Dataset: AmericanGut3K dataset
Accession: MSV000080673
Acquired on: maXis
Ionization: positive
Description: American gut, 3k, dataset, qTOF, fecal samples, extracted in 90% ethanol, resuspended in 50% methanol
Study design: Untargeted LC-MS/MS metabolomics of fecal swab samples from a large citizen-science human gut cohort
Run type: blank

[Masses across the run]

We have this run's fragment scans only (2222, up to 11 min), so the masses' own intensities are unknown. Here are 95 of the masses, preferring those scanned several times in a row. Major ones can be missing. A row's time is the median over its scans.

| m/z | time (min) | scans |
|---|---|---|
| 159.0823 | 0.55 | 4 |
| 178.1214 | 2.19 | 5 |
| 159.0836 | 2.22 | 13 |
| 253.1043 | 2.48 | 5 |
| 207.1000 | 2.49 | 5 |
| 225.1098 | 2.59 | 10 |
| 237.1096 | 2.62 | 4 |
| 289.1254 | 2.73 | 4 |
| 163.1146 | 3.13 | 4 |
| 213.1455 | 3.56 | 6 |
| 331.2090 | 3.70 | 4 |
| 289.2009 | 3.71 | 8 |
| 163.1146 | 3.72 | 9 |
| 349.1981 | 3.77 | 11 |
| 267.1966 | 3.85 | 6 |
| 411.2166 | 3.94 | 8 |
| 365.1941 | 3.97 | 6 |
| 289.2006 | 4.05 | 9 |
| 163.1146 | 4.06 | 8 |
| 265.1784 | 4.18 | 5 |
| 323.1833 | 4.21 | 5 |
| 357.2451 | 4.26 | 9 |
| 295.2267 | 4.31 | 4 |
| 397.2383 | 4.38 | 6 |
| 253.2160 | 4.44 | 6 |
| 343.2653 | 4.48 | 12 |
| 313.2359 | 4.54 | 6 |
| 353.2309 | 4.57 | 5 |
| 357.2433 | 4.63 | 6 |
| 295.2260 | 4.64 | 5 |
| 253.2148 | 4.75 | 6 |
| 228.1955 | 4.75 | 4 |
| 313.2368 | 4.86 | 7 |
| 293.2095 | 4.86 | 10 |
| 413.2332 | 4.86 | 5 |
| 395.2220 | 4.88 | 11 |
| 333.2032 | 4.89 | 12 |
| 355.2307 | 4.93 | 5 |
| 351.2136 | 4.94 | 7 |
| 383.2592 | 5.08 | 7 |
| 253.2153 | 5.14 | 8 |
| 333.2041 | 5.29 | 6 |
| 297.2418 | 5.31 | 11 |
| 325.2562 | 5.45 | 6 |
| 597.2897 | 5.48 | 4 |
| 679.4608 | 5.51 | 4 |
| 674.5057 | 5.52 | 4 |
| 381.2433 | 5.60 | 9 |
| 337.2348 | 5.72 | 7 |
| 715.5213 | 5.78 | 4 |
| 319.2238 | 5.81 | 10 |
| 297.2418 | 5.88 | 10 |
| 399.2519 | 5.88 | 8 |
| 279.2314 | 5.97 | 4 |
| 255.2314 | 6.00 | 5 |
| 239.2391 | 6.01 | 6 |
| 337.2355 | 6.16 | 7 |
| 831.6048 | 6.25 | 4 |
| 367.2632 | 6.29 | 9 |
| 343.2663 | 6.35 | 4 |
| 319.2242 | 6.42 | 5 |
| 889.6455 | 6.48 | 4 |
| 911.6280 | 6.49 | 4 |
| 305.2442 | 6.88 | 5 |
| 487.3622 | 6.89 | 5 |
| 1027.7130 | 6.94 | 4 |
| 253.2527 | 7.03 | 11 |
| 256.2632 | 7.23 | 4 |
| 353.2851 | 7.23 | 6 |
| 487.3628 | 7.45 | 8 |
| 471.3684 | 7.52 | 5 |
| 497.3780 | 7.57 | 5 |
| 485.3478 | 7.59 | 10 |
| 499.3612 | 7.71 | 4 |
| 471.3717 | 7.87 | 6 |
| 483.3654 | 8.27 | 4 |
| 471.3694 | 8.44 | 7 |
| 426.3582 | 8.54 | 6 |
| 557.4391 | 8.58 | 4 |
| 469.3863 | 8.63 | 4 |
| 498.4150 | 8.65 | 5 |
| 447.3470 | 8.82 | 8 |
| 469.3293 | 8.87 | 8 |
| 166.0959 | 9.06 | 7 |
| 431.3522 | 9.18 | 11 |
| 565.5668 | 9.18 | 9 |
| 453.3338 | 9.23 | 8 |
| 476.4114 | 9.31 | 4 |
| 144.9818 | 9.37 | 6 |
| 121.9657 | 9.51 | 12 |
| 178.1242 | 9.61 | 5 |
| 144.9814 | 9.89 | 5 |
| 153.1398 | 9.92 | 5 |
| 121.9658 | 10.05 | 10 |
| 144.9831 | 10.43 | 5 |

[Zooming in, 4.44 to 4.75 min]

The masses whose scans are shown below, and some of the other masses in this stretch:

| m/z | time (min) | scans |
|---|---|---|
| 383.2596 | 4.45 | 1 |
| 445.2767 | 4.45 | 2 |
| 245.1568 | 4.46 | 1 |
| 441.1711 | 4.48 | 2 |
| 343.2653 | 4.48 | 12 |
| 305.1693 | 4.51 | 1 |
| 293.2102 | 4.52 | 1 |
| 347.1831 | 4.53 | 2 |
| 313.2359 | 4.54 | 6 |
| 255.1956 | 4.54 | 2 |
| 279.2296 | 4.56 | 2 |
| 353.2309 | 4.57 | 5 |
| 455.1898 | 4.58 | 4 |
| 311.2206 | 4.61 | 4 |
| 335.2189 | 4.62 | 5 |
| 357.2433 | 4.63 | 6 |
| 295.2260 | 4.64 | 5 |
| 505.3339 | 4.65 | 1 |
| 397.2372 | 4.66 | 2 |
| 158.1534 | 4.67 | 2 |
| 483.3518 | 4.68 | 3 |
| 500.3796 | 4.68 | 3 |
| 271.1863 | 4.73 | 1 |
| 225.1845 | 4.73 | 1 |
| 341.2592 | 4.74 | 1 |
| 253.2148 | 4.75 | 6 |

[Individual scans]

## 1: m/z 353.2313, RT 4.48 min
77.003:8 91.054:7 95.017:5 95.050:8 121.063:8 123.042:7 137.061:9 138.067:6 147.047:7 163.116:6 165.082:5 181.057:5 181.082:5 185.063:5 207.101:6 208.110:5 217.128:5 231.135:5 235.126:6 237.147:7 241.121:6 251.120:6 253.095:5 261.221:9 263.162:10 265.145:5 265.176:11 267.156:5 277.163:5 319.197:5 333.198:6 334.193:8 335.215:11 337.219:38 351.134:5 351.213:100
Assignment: Small ions: 95.050 C6H7O+, 91.054 C7H7+.

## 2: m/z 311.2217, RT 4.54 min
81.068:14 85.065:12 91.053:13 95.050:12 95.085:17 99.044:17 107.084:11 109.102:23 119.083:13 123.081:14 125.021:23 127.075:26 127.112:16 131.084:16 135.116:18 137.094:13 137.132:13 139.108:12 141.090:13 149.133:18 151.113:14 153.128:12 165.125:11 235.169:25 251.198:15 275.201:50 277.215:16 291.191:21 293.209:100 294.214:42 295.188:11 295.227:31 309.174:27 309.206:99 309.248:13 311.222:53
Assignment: Composition C18H31O4+; not identified further.
Assigned peaks: 85.065 C5H9O+; 91.053 C7H7+; 95.085 C7H11+; 99.044 C5H7O2+; 107.084 C8H11+; 109.102 C8H13+; 123.081 C8H11O+; 127.075 C7H11O2+; 127.112 C8H15O+; 135.116 C10H15+; 137.132 C10H17+; 141.090 C8H13O2+; 153.128 C10H17O+; 235.169 C15H23O2+; 251.198 C16H27O2+; 275.201 C18H27O2+; 293.209 C18H29O3+; 295.188 C17H27O4+; 311.222 C18H31O4+ precursor

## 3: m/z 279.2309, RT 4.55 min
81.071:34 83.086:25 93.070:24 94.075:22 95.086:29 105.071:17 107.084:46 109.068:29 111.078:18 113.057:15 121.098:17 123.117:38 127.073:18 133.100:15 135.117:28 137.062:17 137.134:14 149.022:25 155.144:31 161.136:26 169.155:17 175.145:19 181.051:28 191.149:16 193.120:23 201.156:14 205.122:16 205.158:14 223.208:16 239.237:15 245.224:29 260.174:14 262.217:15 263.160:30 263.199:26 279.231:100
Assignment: Ion formula probably C18H31O2+.

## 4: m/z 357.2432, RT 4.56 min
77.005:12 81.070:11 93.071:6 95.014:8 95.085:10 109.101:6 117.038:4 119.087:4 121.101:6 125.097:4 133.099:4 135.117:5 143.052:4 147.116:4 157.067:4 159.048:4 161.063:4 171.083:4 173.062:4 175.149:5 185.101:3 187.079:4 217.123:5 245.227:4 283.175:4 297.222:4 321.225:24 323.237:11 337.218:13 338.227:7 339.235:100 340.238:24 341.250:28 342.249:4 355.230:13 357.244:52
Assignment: Ion formula probably C20H37O3S+. A better scan would help confirm this.
Assigned peaks: 77.005 C2H5OS+; 81.070 C6H9+; 95.085 C7H11+; 109.101 C8H13+; 121.101 C9H13+; 135.117 C10H15+; 157.067 C8H13OS+; 159.048 C7H11O2S+; 175.149 C13H19+; 187.079 C9H15O2S+; 245.227 C18H29+; 321.225 C20H33OS+; 339.235 C20H35O2S+; 357.244 C20H37O3S+ precursor

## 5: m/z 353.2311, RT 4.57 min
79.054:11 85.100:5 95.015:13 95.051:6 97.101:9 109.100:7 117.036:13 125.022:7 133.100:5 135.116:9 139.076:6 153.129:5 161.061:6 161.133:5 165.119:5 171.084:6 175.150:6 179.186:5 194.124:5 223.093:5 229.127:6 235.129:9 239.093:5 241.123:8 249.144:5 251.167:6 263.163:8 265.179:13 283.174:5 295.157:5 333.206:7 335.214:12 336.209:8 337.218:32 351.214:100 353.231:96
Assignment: Ion formula probably C20H33O5+.

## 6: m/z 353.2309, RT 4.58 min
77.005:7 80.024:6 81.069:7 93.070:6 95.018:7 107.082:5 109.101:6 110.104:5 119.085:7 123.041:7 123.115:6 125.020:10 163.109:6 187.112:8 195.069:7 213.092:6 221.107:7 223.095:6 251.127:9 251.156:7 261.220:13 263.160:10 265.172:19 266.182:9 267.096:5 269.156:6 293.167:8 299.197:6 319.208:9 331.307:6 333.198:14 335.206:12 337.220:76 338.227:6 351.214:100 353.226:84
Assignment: Small ions: 119.085 C9H11+, 109.101 C8H13+, 93.070 C7H9+, 81.069 C6H9+, 80.024 C3H2N3+.

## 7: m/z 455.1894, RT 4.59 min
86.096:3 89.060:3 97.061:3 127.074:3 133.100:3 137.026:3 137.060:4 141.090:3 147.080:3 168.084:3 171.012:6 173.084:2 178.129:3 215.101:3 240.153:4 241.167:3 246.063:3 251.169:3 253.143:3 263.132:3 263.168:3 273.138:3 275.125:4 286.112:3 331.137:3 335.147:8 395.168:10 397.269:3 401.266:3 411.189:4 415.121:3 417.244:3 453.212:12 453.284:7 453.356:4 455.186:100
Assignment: Precursor loses C2H4O2 to 395.168, C6H12O6 to 275.125. Small ions: 133.100 C10H13+, 89.060 C4H9O2+, 86.096 C5H12N+. Commonly read as 89.060 (polyethylene glycol unit), 86.096 (leucine or isoleucine immonium), though other structures fit.

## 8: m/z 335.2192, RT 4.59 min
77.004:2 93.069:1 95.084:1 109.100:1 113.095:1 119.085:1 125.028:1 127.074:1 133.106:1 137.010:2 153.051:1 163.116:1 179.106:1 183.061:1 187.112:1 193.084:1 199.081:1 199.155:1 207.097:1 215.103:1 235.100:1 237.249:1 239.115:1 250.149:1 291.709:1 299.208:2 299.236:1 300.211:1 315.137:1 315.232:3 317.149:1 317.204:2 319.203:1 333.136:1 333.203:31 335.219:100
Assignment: Ion C18H32NaO4+, likely [M+Na]+ of C18H32O4; structure open.

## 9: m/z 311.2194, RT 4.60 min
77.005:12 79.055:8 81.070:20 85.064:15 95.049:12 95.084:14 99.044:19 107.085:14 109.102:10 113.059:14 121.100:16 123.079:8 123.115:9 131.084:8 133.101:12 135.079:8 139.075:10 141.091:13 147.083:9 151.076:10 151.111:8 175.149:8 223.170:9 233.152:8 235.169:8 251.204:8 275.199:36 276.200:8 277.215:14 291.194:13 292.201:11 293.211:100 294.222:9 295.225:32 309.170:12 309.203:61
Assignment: Composition C18H31O4+; not identified further. A better scan would help confirm this.
Assigned peaks: 79.055 C6H7+; 81.070 C6H9+; 85.064 C5H9O+; 95.049 C6H7O+; 95.084 C7H11+; 99.044 C5H7O2+; 107.085 C8H11+; 109.102 C8H13+; 113.059 C6H9O2+; 121.100 C9H13+; 131.084 C10H11+; 133.101 C10H13+; 139.075 C8H11O2+; 141.091 C8H13O2+; 151.111 C10H15O+; 175.149 C13H19+; 223.170 C14H23O2+; 233.152 C15H21O2+; 235.169 C15H23O2+; 275.199 C18H27O2+; 292.201 C18H28O3+•; 293.211 C18H29O3+

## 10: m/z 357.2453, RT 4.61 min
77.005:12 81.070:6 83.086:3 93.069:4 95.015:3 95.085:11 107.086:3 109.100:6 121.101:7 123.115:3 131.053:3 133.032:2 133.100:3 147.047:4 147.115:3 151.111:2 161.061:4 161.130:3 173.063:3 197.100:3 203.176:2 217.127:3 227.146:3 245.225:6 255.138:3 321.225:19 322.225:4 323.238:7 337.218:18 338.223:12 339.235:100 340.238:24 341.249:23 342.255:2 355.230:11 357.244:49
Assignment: Ion formula probably C20H37O3S+. A better scan would help confirm this.
Assigned peaks: 77.005 C2H5OS+; 81.070 C6H9+; 95.085 C7H11+; 109.100 C8H13+; 121.101 C9H13+; 147.047 C6H11O2S+; 245.225 C18H29+; 321.225 C20H33OS+; 339.235 C20H35O2S+; 357.244 C20H37O3S+ precursor

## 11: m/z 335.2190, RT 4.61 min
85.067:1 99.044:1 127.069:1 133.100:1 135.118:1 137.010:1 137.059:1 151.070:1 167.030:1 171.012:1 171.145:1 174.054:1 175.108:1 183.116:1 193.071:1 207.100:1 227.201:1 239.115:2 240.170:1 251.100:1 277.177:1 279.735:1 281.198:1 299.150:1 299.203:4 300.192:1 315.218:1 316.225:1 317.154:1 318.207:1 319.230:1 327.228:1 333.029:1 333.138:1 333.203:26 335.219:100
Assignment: Ion C18H32NaO4+, likely [M+Na]+ of C18H32O4; structure open.

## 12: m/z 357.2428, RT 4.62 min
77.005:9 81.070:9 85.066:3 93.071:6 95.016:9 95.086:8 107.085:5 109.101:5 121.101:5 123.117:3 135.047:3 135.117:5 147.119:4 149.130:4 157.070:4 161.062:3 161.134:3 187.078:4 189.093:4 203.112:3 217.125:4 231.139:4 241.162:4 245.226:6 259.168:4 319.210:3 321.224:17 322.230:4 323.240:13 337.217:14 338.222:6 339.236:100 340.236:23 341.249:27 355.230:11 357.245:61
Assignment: Small ions: 135.117 C10H15+, 109.101 C8H13+, 81.070 C6H9+.

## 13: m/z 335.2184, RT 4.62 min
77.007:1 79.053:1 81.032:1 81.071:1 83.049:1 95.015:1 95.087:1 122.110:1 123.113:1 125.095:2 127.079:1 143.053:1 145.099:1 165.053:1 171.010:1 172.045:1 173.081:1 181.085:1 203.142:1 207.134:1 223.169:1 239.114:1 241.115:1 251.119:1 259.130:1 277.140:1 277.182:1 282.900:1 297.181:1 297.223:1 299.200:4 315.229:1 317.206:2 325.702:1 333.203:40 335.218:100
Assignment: Ion formula probably C18H32NaO4+. A better scan would help confirm this.

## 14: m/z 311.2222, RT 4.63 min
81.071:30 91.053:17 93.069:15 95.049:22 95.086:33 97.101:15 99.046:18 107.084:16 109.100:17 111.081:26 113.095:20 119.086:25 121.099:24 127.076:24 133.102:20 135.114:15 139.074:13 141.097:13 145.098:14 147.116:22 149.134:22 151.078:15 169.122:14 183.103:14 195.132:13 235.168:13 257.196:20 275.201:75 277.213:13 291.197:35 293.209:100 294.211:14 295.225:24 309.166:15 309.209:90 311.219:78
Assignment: Precursor loses 2 H2O to 275.201. Small ions: 147.116 C11H15+, 127.076 C7H11O2+, 119.086 C9H11+, 111.081 C7H11O+, 97.101 C7H13+, 95.086 C7H11+, 93.069 C7H9+, 91.053 C7H7+. Commonly read as 91.053 (benzyl or tropylium), though other structures fit.

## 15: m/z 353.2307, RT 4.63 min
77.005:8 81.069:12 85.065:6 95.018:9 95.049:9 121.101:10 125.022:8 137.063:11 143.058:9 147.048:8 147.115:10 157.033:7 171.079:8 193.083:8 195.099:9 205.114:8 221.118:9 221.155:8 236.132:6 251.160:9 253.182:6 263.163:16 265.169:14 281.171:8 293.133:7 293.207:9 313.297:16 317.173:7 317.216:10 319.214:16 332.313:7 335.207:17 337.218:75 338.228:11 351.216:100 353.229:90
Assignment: Ion formula probably C18H34NaO5+. This ion alone may not settle the call.

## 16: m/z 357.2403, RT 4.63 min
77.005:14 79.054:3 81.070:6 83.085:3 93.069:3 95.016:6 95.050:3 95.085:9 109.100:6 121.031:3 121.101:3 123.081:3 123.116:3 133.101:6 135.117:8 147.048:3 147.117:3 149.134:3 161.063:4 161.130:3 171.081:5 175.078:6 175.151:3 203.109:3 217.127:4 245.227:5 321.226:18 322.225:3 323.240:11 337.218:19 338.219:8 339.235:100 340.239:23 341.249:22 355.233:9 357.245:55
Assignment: Small ions: 135.117 C10H15+, 133.101 C10H13+, 109.100 C8H13+, 95.085 C7H11+, 81.070 C6H9+.

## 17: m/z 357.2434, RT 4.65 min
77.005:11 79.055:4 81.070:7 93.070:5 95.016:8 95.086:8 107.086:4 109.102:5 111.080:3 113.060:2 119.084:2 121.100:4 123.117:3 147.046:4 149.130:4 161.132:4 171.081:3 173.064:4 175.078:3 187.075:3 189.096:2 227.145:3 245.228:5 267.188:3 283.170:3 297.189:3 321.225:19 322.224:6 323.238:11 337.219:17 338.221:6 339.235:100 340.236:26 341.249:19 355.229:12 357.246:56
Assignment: Tentative formulas, best first: C20H37O3S+, score 0.11. Small ions: 95.086 C7H11+, 81.070 C6H9+.

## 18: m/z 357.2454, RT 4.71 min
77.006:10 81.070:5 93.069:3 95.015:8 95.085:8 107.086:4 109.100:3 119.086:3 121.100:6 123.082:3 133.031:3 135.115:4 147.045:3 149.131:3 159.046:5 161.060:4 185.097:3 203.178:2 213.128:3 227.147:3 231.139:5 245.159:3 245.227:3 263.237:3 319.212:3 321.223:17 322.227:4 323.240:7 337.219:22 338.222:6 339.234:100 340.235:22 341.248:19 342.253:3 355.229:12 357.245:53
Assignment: Ion formula probably C20H37O3S+. A better scan would help confirm this.
Assigned peaks: 77.006 C2H5OS+; 81.070 C6H9+; 95.015 C2H7O2S+; 95.085 C7H11+; 121.100 C9H13+; 159.046 C7H11O2S+; 321.223 C20H33OS+; 339.234 C20H35O2S+; 357.245 C20H37O3S+ precursor

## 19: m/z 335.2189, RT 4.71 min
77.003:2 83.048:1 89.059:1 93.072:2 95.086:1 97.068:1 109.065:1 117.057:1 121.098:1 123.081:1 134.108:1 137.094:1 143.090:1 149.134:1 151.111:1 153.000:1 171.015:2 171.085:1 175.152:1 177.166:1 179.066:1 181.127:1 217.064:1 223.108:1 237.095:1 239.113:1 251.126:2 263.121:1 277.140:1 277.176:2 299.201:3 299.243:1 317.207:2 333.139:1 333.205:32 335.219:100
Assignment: Ion C18H32NaO4+, likely [M+Na]+ of C18H32O4; structure open.

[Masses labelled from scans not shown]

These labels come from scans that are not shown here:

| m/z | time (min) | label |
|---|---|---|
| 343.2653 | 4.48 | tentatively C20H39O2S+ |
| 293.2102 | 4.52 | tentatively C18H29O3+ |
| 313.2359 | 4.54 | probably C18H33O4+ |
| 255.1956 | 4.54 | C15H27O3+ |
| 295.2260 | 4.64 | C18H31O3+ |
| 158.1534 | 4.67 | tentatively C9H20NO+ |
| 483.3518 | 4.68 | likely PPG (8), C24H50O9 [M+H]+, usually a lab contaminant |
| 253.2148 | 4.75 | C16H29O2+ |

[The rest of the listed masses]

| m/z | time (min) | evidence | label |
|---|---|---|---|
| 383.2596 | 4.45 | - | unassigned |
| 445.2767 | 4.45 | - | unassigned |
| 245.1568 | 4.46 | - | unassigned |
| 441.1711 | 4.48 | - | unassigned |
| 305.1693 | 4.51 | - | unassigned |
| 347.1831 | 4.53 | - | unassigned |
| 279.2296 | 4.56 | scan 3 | tentatively C18H31O2+ |
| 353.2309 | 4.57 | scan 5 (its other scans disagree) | tentatively C20H33O5+ |
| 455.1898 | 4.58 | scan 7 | unassigned |
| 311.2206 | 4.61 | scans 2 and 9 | C18H31O4+ |
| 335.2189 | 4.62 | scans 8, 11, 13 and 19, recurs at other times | probably C18H32O4 [M+Na]+ (perhaps background, or a peak's tail) |
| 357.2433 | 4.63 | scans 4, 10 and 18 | tentatively C20H37O3S+ |
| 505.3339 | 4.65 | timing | probably [M+Na]+ of the molecule that gives 483.3518 (likely PPG (8)), usually a lab contaminant |
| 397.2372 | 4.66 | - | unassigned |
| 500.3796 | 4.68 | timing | probably [M+NH4]+ of the molecule that gives 483.3518 (likely PPG (8)), usually a lab contaminant |
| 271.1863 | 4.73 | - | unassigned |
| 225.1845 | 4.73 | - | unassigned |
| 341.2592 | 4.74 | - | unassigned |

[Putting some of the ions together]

- At 4.68 min, 3 masses probably come from one molecule, likely PPG (8) (C24H50O9), usually a lab contaminant: 483.3518 [M+H]+, 505.3339 [M+Na]+ and 500.3796 [M+NH4]+.